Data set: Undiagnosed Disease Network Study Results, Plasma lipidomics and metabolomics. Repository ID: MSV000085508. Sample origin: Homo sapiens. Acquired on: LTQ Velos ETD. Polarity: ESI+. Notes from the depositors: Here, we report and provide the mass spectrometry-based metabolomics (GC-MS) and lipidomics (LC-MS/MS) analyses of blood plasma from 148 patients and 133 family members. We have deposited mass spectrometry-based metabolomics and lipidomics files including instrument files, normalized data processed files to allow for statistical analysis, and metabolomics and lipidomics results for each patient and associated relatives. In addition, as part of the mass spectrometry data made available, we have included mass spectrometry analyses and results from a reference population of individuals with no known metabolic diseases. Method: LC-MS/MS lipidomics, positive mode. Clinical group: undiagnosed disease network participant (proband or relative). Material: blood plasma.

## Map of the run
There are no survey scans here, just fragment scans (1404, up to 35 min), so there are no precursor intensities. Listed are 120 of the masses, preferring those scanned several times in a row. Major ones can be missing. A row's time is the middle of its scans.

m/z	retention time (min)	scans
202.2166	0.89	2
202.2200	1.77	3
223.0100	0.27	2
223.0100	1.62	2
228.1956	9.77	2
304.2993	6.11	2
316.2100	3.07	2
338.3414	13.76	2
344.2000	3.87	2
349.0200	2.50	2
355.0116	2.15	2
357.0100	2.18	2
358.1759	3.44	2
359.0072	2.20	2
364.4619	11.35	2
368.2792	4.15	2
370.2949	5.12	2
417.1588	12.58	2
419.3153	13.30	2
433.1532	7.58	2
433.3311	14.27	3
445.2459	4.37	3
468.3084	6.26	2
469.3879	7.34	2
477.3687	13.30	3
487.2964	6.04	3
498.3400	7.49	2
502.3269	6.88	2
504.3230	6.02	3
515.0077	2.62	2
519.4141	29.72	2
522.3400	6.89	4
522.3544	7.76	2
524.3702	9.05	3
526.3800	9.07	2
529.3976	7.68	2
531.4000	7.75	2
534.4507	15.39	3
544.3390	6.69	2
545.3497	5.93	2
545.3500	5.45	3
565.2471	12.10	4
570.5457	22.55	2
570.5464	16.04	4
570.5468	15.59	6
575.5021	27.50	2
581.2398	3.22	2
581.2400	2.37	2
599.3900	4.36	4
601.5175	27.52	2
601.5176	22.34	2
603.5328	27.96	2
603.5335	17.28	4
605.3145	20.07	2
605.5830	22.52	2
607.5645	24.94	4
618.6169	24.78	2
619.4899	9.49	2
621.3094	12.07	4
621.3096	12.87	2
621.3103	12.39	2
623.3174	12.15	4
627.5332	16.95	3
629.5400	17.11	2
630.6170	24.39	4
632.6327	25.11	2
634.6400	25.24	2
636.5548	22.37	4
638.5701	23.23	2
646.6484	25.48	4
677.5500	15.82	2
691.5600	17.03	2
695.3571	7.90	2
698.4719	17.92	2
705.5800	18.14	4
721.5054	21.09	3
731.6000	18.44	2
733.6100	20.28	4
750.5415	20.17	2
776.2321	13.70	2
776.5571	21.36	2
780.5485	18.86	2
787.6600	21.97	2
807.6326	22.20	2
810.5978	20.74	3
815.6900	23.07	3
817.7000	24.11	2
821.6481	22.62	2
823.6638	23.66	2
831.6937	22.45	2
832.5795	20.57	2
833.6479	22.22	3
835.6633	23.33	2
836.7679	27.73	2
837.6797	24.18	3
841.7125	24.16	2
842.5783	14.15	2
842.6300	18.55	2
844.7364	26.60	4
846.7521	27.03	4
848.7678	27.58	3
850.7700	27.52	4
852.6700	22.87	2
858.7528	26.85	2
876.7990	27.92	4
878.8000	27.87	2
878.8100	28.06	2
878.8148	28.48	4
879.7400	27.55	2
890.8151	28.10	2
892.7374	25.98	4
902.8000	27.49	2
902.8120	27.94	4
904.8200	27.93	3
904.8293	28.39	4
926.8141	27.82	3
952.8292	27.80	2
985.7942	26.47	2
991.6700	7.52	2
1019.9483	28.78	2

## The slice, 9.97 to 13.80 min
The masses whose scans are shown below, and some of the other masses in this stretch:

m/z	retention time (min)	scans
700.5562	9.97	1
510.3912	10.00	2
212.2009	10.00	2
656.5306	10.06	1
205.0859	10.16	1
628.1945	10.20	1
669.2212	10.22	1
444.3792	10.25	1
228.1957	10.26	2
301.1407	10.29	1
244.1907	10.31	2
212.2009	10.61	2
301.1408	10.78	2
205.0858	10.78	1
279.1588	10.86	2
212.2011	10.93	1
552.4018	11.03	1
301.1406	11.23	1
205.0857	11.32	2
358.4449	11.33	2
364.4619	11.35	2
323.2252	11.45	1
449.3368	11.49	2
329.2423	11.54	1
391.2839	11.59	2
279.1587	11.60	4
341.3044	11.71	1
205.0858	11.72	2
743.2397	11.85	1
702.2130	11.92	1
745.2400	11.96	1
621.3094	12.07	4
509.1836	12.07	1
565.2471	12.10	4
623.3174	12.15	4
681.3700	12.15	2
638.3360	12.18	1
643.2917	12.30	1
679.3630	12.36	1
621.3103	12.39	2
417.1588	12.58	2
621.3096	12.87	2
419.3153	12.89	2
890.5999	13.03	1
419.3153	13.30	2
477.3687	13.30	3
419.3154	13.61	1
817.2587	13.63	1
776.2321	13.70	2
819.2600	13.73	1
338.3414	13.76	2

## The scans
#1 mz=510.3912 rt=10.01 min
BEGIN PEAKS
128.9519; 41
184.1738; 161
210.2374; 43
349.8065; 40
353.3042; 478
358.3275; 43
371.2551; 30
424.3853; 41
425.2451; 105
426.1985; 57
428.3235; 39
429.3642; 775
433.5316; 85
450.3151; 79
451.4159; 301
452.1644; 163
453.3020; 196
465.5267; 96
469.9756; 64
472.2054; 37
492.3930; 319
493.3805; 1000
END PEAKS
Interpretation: Ion formula probably C26H57NO6P+. A better scan would help confirm this. Much of the strong signal is not assigned to this ion.

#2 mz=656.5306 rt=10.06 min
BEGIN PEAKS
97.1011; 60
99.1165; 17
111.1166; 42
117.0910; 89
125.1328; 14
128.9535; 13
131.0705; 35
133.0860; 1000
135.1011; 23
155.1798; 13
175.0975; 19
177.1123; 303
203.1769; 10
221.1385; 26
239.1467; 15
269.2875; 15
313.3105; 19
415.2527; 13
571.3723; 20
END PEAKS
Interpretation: Tentatively CCCCCCCCCCCCCCCCOCCOCCOCCOCCOCCOCCOCCOCCOCCO or a related isomer (C34H70O10, [M+NH4]+). Estimated probability 0.63.
Peaks:
- 117.0910 C6H13O2+
- 111.1166 C8H15+
- 97.1011 C7H13+

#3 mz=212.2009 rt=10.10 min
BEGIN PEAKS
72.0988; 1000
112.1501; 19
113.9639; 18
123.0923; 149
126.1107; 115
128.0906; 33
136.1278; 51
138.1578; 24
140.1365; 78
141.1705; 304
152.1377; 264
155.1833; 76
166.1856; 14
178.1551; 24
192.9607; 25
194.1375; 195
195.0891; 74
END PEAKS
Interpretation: Ion formula probably C13H26NO+. A better scan would help confirm this. Much of the strong signal is not assigned to this ion.

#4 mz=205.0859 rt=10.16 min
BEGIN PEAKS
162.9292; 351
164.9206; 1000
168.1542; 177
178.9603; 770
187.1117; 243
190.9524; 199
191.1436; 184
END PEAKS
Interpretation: Likely inorganic or metal-containing ion. Estimated probability 0.80.

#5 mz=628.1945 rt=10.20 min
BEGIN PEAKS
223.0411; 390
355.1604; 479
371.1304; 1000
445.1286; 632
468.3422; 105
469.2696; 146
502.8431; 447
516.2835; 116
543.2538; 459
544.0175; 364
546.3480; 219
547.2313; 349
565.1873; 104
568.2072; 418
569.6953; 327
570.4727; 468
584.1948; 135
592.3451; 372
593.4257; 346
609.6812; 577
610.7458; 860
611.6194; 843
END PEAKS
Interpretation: Likely siloxane background ion. A better scan would help confirm this. Estimated probability 0.93.

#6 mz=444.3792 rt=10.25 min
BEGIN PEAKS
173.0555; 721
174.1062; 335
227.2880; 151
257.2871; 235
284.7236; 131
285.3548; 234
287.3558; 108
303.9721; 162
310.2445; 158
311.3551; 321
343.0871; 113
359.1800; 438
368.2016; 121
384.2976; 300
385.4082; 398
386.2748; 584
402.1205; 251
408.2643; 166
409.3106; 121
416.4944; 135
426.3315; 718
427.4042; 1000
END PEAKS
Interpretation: Likely siloxane background ion. A better scan would help confirm this. Estimated probability 0.93.

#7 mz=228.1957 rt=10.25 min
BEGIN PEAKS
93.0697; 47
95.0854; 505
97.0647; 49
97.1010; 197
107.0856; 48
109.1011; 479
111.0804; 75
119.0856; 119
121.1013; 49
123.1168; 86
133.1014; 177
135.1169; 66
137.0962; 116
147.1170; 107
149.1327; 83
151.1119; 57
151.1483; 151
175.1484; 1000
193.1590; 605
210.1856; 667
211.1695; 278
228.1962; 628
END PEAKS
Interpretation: Ion formula C13H26NO2+; adduct and structure open. Estimated probability 1.00.
Peaks:
- 228.1962 C13H26NO2+ precursor
- 211.1695 C13H23O2+
- 210.1856 C13H24NO+
- 193.1590 C13H21O+
- 175.1484 C13H19+
- 151.1483 C11H19+
- 151.1119 C10H15O+
- 149.1327 C11H17+
- 147.1170 C11H15+
- 135.1169 C10H15+
- 133.1014 C10H13+
- 123.1168 C9H15+
- 121.1013 C9H13+
- 119.0856 C9H11+
- 111.0804 C7H11O+
- 109.1011 C8H13+
- 107.0856 C8H11+
- 97.1010 C7H13+
- 97.0647 C6H9O+
- 95.0854 C7H11+
- 93.0697 C7H9+

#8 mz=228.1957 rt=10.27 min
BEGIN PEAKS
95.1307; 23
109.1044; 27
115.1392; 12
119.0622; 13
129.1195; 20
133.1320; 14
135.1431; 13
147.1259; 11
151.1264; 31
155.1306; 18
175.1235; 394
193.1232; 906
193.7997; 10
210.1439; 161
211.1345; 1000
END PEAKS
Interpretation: Ion formula C13H26NO2+; adduct and structure open. A better scan would help confirm this. Much of the strong signal is not assigned to this ion.

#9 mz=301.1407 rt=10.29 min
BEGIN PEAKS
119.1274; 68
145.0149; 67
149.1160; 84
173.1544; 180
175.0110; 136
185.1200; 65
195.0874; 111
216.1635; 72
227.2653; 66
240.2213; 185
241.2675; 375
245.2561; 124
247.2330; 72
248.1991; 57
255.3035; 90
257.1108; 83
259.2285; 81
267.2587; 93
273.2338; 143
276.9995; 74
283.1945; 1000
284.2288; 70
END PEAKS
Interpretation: Ion formula C16H22NaO4+; adduct and structure open. This ion alone may not settle the call. Much of the strong signal is not assigned to this ion.

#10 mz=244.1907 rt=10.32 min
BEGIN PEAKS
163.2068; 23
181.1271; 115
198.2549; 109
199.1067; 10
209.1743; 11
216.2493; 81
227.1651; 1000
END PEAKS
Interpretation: Ion formula C13H26NO3+; adduct and structure open. Estimated probability 0.93.
Peaks:
- 227.1651 C13H23O3+

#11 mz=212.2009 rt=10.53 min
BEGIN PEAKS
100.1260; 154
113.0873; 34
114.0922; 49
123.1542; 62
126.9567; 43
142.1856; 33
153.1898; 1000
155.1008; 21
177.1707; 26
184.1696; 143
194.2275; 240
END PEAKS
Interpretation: Ion formula probably C13H26NO+. A better scan would help confirm this. Much of the strong signal is not assigned to this ion.

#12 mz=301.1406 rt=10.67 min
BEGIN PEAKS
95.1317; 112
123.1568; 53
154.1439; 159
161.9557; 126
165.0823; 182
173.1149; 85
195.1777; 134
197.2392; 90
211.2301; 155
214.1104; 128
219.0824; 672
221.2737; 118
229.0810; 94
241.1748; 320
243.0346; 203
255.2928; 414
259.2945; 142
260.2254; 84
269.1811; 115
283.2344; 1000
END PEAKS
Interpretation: Ion formula probably C16H22NaO4+. A better scan would help confirm this. Much of the strong signal is not assigned to this ion.

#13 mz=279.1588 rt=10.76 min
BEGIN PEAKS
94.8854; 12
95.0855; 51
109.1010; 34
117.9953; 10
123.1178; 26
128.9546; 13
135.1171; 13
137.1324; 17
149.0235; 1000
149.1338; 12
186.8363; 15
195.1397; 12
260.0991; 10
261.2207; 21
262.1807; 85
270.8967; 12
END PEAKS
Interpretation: C16H23O4+; most likely C16H22O4 as [M+H]+. No structure assigned. Estimated probability 0.96.
Peaks:
- 149.0235 C8H5O3+
- 95.0855 C7H11+

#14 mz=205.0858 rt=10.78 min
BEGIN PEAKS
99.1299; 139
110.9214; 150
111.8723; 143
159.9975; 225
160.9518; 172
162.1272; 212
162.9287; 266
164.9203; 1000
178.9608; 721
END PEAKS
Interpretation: Likely inorganic or metal-containing ion. Estimated probability 0.80.

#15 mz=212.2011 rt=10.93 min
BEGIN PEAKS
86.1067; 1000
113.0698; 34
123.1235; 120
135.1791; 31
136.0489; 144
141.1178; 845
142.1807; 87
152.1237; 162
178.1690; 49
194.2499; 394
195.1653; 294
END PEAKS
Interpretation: Ion formula probably C13H26NO+. A better scan would help confirm this. Much of the strong signal is not assigned to this ion.

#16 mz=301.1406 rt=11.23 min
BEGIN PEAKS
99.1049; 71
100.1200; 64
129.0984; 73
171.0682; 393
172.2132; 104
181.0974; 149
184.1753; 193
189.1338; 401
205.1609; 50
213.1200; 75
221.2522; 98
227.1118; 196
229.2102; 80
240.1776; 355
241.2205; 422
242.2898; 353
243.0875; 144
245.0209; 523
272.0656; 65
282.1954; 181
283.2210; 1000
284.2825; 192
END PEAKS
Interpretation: Ion formula C16H22NaO4+; adduct and structure open. This ion alone may not settle the call. Much of the strong signal is not assigned to this ion.

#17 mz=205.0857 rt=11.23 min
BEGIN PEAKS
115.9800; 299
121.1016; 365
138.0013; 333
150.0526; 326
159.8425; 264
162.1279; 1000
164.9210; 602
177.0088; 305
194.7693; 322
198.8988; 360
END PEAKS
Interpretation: Ion formula probably C12H13O3+. A better scan would help confirm this.

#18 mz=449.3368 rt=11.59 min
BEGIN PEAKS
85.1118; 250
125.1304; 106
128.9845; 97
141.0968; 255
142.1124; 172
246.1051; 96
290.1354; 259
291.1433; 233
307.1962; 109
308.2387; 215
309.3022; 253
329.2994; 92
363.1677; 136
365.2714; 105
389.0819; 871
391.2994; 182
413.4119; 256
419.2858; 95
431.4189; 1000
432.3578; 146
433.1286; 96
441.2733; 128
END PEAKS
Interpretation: Ion formula probably C26H45N2O4+. A better scan would help confirm this. Much of the strong signal is not assigned to this ion.

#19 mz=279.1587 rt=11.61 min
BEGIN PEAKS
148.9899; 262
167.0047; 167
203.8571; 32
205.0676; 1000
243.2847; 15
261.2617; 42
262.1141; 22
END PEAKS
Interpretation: Ion formula C16H23O4+; adduct and structure open. A better scan would help confirm this. Much of the strong signal is not assigned to this ion.

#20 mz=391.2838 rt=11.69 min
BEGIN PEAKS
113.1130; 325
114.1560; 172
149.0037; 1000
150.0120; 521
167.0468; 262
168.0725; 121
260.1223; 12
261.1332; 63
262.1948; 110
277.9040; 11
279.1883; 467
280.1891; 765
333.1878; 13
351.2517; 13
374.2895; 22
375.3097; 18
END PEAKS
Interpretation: Ion formula probably C24H39O4+. A better scan would help confirm this. Much of the strong signal is not assigned to this ion.

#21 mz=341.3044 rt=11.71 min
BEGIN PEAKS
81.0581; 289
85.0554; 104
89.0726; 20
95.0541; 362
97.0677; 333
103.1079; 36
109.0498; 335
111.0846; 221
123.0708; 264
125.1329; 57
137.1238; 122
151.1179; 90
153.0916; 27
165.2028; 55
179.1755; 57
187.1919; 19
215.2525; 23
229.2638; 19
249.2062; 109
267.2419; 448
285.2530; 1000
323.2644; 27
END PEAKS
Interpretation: Ion formula C21H41O3+; adduct and structure open. A better scan would help confirm this. Much of the strong signal is not assigned to this ion.

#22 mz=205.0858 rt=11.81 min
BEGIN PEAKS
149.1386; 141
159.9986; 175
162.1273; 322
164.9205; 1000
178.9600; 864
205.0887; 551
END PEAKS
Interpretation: Likely inorganic or metal-containing ion. A better scan would help confirm this. Estimated probability 0.78.

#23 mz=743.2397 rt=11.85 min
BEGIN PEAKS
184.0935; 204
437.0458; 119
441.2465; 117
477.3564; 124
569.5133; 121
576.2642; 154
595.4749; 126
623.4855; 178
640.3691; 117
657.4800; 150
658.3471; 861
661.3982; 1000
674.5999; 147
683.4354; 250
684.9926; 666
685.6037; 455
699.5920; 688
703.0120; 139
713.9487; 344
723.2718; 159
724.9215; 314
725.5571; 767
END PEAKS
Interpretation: Ion formula probably C33H43O19+. A better scan would help confirm this. Much of the strong signal is not assigned to this ion.

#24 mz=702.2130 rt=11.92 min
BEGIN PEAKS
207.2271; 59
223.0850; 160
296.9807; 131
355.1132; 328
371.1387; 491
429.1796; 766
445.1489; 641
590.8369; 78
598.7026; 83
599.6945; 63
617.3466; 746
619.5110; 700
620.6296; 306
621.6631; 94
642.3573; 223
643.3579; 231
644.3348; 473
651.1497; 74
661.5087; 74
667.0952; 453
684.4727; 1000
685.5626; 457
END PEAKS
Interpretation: Likely siloxane background ion. A better scan would help confirm this. Estimated probability 0.93.

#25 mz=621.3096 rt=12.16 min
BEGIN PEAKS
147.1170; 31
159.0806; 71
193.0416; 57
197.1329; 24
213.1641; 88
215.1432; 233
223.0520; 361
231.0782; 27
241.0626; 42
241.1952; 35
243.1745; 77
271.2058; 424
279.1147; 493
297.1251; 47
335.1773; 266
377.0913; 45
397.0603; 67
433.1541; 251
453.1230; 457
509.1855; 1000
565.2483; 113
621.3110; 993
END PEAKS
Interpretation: C33H51O7P2+; most likely C33H50O7P2 as [M+H]+. No structure assigned. Estimated probability 0.96.
Peaks:
- 621.3110 C33H51O7P2+ precursor
- 565.2483 C29H43O7P2+
- 509.1855 C25H35O7P2+
- 453.1230 C21H27O7P2+
- 433.1541 C19H31O7P2+
- 397.0603 C17H19O7P2+
- 377.0913 C15H23O7P2+
- 335.1773 C19H28O3P+
- 297.1251 C15H22O4P+
- 279.1147 C15H20O3P+
- 271.2058 C19H27O+
- 243.1745 C17H23O+
- 241.0626 C11H14O4P+
- 223.0520 C11H12O3P+
- 215.1432 C15H19O+
- 213.1641 C16H21+
- 159.0806 C11H11O+

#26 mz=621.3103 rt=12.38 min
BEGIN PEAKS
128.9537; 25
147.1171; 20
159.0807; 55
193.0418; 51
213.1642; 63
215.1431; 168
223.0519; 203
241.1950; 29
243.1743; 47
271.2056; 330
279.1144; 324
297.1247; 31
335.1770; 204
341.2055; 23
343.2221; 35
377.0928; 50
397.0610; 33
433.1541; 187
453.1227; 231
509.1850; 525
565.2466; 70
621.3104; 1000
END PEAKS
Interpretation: C33H51O7P2+; most likely C33H50O7P2 as [M+H]+. No structure assigned. Estimated probability 0.96.
Peaks:
- 621.3104 C33H51O7P2+ precursor
- 565.2466 C29H43O7P2+
- 509.1850 C25H35O7P2+
- 453.1227 C21H27O7P2+
- 433.1541 C19H31O7P2+
- 397.0610 C17H19O7P2+
- 377.0928 C15H23O7P2+
- 335.1770 C19H28O3P+
- 297.1247 C15H22O4P+
- 279.1144 C15H20O3P+
- 271.2056 C19H27O+
- 243.1743 C17H23O+
- 241.1950 C18H25+
- 223.0519 C11H12O3P+
- 215.1431 C15H19O+
- 213.1642 C16H21+
- 159.0807 C11H11O+

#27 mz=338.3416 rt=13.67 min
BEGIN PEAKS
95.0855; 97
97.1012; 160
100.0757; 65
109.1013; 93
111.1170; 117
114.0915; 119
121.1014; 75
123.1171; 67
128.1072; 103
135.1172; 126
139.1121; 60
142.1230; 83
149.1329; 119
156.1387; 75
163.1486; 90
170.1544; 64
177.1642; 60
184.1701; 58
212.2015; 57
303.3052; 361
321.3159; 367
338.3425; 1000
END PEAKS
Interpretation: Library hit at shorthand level: FA 22:1 amide | C22H43NO | [M+H]+.
Peaks:
- 338.3425 C22H44NO+ precursor
- 321.3159 C22H41O+
- 303.3052 C22H39+
- 212.2015 C13H26NO+
- 184.1701 C11H22NO+
- 177.1642 C13H21+
- 170.1544 C10H20NO+
- 163.1486 C12H19+
- 156.1387 C9H18NO+
- 149.1329 C11H17+
- 142.1230 C8H16NO+
- 139.1121 C9H15O+
- 135.1172 C10H15+
- 128.1072 C7H14NO+
- 123.1171 C9H15+
- 121.1014 C9H13+
- 114.0915 C6H12NO+
- 111.1170 C8H15+
- 109.1013 C8H13+
- 97.1012 C7H13+

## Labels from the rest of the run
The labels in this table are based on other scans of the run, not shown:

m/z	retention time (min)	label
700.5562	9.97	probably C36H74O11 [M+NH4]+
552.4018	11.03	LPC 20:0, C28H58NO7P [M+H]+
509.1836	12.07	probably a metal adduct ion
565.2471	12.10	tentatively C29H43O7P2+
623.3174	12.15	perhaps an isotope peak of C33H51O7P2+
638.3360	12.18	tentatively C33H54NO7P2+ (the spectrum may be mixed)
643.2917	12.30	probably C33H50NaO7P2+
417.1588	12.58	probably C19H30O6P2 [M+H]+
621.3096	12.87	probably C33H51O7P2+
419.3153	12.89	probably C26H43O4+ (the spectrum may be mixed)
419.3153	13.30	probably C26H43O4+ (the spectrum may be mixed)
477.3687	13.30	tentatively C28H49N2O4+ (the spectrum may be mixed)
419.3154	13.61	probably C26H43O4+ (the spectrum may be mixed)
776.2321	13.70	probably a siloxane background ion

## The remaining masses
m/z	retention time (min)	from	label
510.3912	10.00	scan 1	tentatively C26H57NO6P+ (the spectrum may be mixed)
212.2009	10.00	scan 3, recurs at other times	tentatively C13H26NO+ (the spectrum may be mixed) (perhaps background, or a peak's tail)
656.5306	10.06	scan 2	tentatively CCCCCCCCCCCCCCCCOCCOCCOCCOCCOCCOCCOCCOCCOCCO or an isomer, C34H70O10 [M+NH4]+, usually a lab contaminant
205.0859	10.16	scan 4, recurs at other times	probably an inorganic or metal-containing ion (perhaps background, or a peak's tail)
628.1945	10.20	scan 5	probably a siloxane background ion
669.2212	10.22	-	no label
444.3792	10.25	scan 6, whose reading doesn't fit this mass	no label
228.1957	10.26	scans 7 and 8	C13H26NO2+
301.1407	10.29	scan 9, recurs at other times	probably C16H22NaO4+ (the spectrum may be mixed) (perhaps background, or a peak's tail)
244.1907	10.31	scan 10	C13H26NO3+
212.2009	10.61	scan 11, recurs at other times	tentatively C13H26NO+ (the spectrum may be mixed) (perhaps background, or a peak's tail)
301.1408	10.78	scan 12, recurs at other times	tentatively C16H22NaO4+ (the spectrum may be mixed) (perhaps background, or a peak's tail)
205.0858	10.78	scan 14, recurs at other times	probably an inorganic or metal-containing ion (perhaps background, or a peak's tail)
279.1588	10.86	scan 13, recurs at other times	probably C16H22O4 [M+H]+ (perhaps background, or a peak's tail)
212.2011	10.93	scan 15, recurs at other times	tentatively C13H26NO+ (the spectrum may be mixed) (perhaps background, or a peak's tail)
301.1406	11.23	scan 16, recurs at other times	probably C16H22NaO4+ (the spectrum may be mixed) (perhaps background, or a peak's tail)
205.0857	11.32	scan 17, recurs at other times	tentatively C12H13O3+ (perhaps background, or a peak's tail)
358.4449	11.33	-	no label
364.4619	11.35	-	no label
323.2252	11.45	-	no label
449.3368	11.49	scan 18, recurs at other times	tentatively C26H45N2O4+ (the spectrum may be mixed) (perhaps background, or a peak's tail)
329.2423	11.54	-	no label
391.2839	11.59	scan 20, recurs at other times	tentatively C24H39O4+ (the spectrum may be mixed) (perhaps background, or a peak's tail)
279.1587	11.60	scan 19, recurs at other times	probably C16H23O4+ (the spectrum may be mixed) (perhaps background, or a peak's tail)
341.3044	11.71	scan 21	probably C21H41O3+ (the spectrum may be mixed)
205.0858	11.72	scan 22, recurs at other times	probably an inorganic or metal-containing ion (perhaps background, or a peak's tail)
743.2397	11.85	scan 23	tentatively C33H43O19+ (the spectrum may be mixed)
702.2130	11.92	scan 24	probably a siloxane background ion
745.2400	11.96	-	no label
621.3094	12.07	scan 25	probably C33H50O7P2 [M+H]+
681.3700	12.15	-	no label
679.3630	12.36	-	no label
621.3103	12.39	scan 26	probably C33H50O7P2 [M+H]+
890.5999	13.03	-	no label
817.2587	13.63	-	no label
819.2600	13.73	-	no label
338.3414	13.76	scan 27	putatively FA 22:1 amide, C22H43NO [M+H]+, usually a lab contaminant